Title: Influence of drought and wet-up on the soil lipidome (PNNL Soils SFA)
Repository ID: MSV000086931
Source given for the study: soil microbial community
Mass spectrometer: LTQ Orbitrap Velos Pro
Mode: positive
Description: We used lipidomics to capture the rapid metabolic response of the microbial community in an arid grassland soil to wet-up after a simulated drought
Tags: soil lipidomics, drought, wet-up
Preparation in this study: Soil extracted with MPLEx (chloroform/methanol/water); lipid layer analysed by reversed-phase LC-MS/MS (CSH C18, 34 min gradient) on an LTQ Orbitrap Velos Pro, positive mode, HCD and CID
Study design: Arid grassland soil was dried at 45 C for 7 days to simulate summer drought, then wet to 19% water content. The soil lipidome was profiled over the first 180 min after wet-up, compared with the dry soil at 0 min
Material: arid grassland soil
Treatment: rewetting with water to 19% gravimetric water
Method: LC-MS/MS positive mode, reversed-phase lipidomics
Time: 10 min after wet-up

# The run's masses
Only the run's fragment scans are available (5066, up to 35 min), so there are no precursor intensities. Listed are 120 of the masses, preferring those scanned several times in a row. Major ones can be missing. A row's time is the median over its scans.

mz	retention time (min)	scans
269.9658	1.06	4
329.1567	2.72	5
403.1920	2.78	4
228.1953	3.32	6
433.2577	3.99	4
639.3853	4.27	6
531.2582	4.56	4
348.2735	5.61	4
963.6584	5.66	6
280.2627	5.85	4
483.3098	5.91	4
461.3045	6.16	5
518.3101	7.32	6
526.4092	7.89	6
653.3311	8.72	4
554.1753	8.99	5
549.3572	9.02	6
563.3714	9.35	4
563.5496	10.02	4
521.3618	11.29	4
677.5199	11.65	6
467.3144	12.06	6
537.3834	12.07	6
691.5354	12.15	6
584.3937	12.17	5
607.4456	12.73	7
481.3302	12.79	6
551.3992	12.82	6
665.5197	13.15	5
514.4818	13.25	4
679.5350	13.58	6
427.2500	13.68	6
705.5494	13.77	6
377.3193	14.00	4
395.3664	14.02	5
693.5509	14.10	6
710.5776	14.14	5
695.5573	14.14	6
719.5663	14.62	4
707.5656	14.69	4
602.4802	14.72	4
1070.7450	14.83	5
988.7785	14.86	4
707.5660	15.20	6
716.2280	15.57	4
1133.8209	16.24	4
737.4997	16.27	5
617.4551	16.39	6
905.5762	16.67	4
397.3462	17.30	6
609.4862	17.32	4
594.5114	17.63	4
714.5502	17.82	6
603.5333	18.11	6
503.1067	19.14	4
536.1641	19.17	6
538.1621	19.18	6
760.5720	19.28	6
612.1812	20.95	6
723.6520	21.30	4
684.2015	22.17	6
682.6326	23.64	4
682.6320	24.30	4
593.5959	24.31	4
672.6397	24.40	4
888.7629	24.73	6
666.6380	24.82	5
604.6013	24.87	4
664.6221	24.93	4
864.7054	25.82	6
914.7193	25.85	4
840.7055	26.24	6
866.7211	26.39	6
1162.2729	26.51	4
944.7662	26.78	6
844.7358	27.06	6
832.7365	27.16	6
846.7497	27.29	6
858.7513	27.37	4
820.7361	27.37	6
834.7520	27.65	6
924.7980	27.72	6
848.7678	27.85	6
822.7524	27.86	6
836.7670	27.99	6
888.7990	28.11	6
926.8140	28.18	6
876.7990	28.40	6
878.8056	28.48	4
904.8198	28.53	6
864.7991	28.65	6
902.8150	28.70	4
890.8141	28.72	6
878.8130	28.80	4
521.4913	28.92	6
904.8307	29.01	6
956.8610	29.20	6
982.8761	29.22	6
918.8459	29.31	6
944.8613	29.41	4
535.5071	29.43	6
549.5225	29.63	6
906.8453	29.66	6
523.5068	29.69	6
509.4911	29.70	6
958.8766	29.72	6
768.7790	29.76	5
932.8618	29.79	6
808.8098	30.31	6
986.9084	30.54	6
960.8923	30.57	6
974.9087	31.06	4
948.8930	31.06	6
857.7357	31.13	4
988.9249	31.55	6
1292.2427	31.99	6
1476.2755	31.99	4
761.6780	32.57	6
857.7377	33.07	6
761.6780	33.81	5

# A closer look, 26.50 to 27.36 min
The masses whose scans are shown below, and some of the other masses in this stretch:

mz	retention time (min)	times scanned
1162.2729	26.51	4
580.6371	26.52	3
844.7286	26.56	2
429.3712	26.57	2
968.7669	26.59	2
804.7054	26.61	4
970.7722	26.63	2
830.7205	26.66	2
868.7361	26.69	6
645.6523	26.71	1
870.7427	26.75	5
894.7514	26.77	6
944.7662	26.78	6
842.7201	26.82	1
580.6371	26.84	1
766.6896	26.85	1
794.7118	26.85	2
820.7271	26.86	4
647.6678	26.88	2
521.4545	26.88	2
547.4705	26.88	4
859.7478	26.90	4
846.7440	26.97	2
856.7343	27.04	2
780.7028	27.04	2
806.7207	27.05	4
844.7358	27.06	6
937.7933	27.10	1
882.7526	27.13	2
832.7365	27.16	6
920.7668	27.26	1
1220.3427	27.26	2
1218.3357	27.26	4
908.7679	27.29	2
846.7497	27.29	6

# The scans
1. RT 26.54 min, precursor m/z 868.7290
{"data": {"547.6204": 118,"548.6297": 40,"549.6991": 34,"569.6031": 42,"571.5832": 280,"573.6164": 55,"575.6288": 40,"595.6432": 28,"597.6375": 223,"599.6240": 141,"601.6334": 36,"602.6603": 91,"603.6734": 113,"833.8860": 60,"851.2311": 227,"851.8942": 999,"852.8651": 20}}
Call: Tentative composition C55H96NO6+. What was isolated is the M+2 isotope of that ion.

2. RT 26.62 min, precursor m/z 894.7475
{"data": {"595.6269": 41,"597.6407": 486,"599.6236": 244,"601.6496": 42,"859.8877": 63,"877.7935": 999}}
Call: Tentative composition C57H98NO6+. What was isolated is the M+2 isotope of that ion.

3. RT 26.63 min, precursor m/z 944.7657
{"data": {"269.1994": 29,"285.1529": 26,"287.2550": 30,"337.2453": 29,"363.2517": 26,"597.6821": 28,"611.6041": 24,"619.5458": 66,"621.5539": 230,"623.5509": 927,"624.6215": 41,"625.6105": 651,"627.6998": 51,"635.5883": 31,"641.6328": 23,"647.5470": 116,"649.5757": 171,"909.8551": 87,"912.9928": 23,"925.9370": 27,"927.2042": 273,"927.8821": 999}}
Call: Tentative composition C61H102NO6+. Confidence 0.59.
Peaks: 619.5458 = C43H71O2+; 623.5509 = C46H71+; 625.6105 = C40H81O4+; 647.5470 = C40H73NO5+•; 649.5757 = C41H77O5+

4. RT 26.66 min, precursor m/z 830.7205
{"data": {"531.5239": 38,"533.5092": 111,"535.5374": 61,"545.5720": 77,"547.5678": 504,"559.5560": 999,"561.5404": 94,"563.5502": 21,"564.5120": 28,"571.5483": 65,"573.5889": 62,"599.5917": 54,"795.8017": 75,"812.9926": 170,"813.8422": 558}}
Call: Tentative composition C52H96NO6+. A better scan would help confirm this.

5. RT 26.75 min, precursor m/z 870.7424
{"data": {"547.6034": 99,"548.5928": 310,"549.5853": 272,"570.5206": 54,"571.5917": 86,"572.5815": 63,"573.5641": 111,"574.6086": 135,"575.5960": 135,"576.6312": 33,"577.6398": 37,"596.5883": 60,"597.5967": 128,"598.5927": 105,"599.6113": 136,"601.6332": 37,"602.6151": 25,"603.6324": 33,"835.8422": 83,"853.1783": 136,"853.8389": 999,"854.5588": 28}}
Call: Tentative composition C55H98NO6+. What was isolated is the M+2 isotope of that ion.

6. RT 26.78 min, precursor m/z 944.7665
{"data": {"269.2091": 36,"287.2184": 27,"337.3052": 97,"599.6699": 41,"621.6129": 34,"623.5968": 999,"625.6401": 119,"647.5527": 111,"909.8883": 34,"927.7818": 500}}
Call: Tentative composition C61H102NO6+. Confidence 0.74.
Peaks: 623.5968 = C40H79O4+

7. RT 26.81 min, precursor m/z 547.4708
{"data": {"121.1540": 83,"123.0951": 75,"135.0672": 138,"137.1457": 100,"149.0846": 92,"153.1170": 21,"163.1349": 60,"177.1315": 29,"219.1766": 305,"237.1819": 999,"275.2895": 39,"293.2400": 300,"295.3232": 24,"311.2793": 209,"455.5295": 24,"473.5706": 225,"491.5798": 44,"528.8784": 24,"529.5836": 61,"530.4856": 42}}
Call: Ion formula C35H63O4+; adduct and structure open. A better scan would help confirm this. Much of the strong signal is not assigned to this ion.

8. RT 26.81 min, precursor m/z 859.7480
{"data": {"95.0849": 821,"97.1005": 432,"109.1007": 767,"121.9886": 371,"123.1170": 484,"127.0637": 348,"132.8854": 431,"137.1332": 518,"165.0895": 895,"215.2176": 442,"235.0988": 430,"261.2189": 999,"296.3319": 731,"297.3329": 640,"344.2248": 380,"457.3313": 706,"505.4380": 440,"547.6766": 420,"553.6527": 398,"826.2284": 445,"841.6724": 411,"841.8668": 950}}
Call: Tentative composition C53H99N2O6+. Another ion of the same compound would help confirm this.

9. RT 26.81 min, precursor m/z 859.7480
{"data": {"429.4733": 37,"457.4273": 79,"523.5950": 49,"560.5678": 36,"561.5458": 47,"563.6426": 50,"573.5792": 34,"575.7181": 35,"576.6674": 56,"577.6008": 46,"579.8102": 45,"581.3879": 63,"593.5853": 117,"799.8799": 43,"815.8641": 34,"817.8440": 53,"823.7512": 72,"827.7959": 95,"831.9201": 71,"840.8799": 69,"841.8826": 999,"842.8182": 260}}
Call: Tentative composition C53H99N2O6+. Another ion of the same compound would help confirm this.

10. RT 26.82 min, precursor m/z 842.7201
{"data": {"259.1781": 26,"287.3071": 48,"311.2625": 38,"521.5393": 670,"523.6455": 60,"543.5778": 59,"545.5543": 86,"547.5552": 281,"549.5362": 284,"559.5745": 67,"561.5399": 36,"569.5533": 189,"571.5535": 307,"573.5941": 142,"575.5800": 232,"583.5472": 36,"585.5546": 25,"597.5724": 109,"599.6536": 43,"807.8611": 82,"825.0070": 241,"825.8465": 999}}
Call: Tentative composition C53H96NO6+.

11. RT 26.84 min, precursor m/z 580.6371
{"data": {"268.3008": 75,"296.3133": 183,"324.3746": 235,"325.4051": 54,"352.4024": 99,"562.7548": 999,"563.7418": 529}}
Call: Reads as inorganic or metal-containing ion. A better scan would help confirm this. Confidence 0.78.

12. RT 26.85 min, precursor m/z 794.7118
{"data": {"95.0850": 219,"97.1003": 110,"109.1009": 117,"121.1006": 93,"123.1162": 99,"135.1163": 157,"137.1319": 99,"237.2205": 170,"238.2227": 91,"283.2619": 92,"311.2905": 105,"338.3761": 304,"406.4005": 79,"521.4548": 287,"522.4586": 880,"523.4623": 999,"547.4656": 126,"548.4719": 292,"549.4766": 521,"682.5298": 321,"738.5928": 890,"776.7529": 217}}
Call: Ion formula C49H94NO6+; adduct and structure open. What was isolated is the M+2 isotope of that ion.

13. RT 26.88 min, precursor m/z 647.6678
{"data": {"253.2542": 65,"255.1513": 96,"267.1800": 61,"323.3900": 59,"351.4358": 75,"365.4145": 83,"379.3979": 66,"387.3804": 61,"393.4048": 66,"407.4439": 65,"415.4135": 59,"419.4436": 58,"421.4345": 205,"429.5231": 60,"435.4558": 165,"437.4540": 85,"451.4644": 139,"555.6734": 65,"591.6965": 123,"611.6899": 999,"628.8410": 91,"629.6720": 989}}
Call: Tentative composition C44H87O2+. A better scan would help confirm this. Much of the strong signal is not assigned to this ion.

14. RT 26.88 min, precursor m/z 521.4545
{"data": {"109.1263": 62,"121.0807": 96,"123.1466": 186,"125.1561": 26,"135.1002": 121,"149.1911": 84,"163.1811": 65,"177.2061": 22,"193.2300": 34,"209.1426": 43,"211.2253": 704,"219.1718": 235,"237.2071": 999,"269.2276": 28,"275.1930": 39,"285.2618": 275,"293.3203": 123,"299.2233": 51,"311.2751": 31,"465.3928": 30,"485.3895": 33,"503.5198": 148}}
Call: Ion formula C33H61O4+; adduct and structure open. A better scan would help confirm this. Much of the strong signal is not assigned to this ion.

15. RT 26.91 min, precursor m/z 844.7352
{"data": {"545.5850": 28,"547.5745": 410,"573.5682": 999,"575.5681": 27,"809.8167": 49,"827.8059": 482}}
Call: Tentative composition C53H98NO6+. A better scan would help confirm this.

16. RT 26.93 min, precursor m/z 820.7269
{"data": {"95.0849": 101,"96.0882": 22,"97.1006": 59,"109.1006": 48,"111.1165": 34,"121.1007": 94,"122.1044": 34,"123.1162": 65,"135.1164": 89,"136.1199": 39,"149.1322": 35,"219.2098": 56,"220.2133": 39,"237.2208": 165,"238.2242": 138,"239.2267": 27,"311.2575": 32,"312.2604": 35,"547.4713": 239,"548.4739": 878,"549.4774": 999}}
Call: Low-mass fragments fit 135.1164 C10H15+, 123.1162 C9H15+, 121.1007 C9H13+, 97.1006 C7H13+, 95.0849 C7H11+.

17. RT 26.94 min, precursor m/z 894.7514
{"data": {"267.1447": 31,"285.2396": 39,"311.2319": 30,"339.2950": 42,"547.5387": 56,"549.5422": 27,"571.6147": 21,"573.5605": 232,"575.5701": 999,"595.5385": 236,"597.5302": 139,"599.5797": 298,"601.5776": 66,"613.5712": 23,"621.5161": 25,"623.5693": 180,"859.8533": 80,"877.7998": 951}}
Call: Tentative composition C57H100NO6+. Much of the strong signal is not assigned to this ion.

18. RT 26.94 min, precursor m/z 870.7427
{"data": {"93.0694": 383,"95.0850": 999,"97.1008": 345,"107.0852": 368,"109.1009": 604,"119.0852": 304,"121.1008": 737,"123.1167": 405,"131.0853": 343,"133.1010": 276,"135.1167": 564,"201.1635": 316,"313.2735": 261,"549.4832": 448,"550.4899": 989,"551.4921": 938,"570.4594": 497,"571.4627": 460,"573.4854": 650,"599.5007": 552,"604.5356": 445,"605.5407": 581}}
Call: Tentative composition C55H98NO6+.

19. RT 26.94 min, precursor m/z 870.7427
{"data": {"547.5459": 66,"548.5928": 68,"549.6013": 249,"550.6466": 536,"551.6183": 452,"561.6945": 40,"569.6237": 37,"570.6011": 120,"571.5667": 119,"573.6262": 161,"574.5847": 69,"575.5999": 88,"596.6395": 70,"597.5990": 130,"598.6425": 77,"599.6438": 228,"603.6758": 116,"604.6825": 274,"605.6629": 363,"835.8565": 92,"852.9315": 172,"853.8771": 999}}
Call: Tentative composition C55H98NO6+. What was isolated is the M+2 isotope of that ion.

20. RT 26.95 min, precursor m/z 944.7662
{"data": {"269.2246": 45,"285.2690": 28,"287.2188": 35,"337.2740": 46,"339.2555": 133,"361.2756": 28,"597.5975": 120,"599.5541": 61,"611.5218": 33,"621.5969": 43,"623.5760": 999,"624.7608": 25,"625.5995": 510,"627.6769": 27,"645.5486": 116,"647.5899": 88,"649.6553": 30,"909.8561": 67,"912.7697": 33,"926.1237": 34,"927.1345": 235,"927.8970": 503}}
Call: Tentative composition C61H102NO6+. Confidence 0.90.
Peaks: 269.2246 = C20H29+; 337.2740 = C21H37O3+; 339.2555 = C23H33NO+•; 597.5975 = C42H77O+; 599.5541 = C44H71+; 621.5969 = C44H77O+; 623.5760 = C43H75O2+; 645.5486 = C44H71NO2+•

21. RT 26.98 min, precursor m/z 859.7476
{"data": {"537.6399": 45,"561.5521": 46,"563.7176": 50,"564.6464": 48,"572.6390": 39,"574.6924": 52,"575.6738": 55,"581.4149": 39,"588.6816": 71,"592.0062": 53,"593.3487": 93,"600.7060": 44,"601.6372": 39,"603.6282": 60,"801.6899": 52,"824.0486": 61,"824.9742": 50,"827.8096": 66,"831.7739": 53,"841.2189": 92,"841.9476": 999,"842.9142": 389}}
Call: Tentative composition C53H99N2O6+. Another ion of the same compound would help confirm this.

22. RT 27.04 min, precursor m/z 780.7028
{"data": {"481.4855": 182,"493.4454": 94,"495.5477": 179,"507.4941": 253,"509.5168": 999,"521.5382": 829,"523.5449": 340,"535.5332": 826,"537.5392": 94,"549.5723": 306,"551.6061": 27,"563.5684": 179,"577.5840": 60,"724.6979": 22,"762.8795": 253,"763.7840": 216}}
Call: Ion formula C48H94NO6+; adduct and structure open. Confidence 0.98. Class: Glycerolipids. A better scan would help confirm this.
Peaks: 495.5477 = C34H71O+; 523.5449 = C35H71O2+

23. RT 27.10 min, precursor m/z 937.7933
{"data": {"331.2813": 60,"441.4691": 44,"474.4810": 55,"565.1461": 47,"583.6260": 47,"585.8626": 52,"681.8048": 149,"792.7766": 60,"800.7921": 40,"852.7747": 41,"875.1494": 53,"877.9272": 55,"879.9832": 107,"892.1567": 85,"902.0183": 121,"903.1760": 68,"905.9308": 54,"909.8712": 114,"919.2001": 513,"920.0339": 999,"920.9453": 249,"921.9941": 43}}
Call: Tentative composition C59H105N2O6+. Another ion of the same compound would help confirm this.

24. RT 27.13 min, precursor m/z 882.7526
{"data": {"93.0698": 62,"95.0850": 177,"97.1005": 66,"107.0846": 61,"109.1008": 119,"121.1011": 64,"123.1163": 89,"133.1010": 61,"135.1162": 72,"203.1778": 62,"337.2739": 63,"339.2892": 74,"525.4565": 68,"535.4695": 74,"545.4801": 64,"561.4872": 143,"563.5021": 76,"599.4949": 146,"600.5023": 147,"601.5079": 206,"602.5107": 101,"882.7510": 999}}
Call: Ion formula C56H100NO6+; adduct and structure open. Confidence 0.99. Class: Glycerolipids.
Peaks: 93.0698 = C7H9+; 95.0850 = C7H11+; 97.1005 = C7H13+; 107.0846 = C8H11+; 109.1008 = C8H13+; 121.1011 = C9H13+; 123.1163 = C9H15+; 133.1010 = C10H13+; 135.1162 = C10H15+; 337.2739 = C21H37O3+; 339.2892 = C21H39O3+; 535.4695 = C34H63O4+; 545.4801 = C35H63NO3+•; 561.4872 = C36H65O4+; 563.5021 = C36H67O4+; 882.7510 = C56H100NO6+ precursor

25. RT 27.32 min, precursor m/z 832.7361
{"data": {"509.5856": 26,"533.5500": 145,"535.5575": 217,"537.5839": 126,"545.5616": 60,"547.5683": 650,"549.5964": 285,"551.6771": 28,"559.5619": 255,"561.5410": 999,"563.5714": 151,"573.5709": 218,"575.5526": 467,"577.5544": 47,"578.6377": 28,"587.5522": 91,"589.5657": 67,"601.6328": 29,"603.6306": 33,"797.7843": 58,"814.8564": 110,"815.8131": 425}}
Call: Tentative composition C52H98NO6+.

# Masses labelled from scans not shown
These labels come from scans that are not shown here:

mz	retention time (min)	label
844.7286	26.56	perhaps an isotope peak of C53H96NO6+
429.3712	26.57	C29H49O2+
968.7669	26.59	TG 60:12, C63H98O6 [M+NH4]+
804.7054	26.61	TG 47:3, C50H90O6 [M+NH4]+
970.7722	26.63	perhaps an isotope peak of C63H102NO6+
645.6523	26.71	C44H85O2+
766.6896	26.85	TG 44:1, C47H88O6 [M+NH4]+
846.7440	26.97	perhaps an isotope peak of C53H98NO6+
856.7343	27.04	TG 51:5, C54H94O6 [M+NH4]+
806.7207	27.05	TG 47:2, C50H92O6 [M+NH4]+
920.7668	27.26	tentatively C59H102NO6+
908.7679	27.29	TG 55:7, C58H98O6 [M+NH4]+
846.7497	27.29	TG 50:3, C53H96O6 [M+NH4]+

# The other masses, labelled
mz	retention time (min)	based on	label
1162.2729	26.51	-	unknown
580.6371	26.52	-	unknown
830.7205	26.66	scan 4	tentatively C52H96NO6+
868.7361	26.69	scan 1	perhaps an isotope peak of C55H96NO6+
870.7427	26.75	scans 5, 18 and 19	perhaps an isotope peak of C55H98NO6+
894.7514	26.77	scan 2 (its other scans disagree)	perhaps an isotope peak of C57H98NO6+
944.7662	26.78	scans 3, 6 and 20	tentatively C61H102NO6+
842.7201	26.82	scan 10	tentatively C53H96NO6+
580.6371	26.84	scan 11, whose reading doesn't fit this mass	unknown
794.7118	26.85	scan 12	perhaps an isotope peak of C49H94NO6+
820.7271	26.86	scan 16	unknown
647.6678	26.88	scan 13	tentatively C44H87O2+ (the spectrum may be mixed)
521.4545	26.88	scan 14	probably C33H61O4+ (the spectrum may be mixed)
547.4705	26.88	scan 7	probably C35H63O4+ (the spectrum may be mixed)
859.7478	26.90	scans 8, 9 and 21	tentatively C53H99N2O6+
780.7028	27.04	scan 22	probably C48H94NO6+
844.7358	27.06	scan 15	tentatively C53H98NO6+
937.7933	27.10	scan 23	tentatively C59H105N2O6+
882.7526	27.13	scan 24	C56H100NO6+
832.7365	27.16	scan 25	tentatively C52H98NO6+
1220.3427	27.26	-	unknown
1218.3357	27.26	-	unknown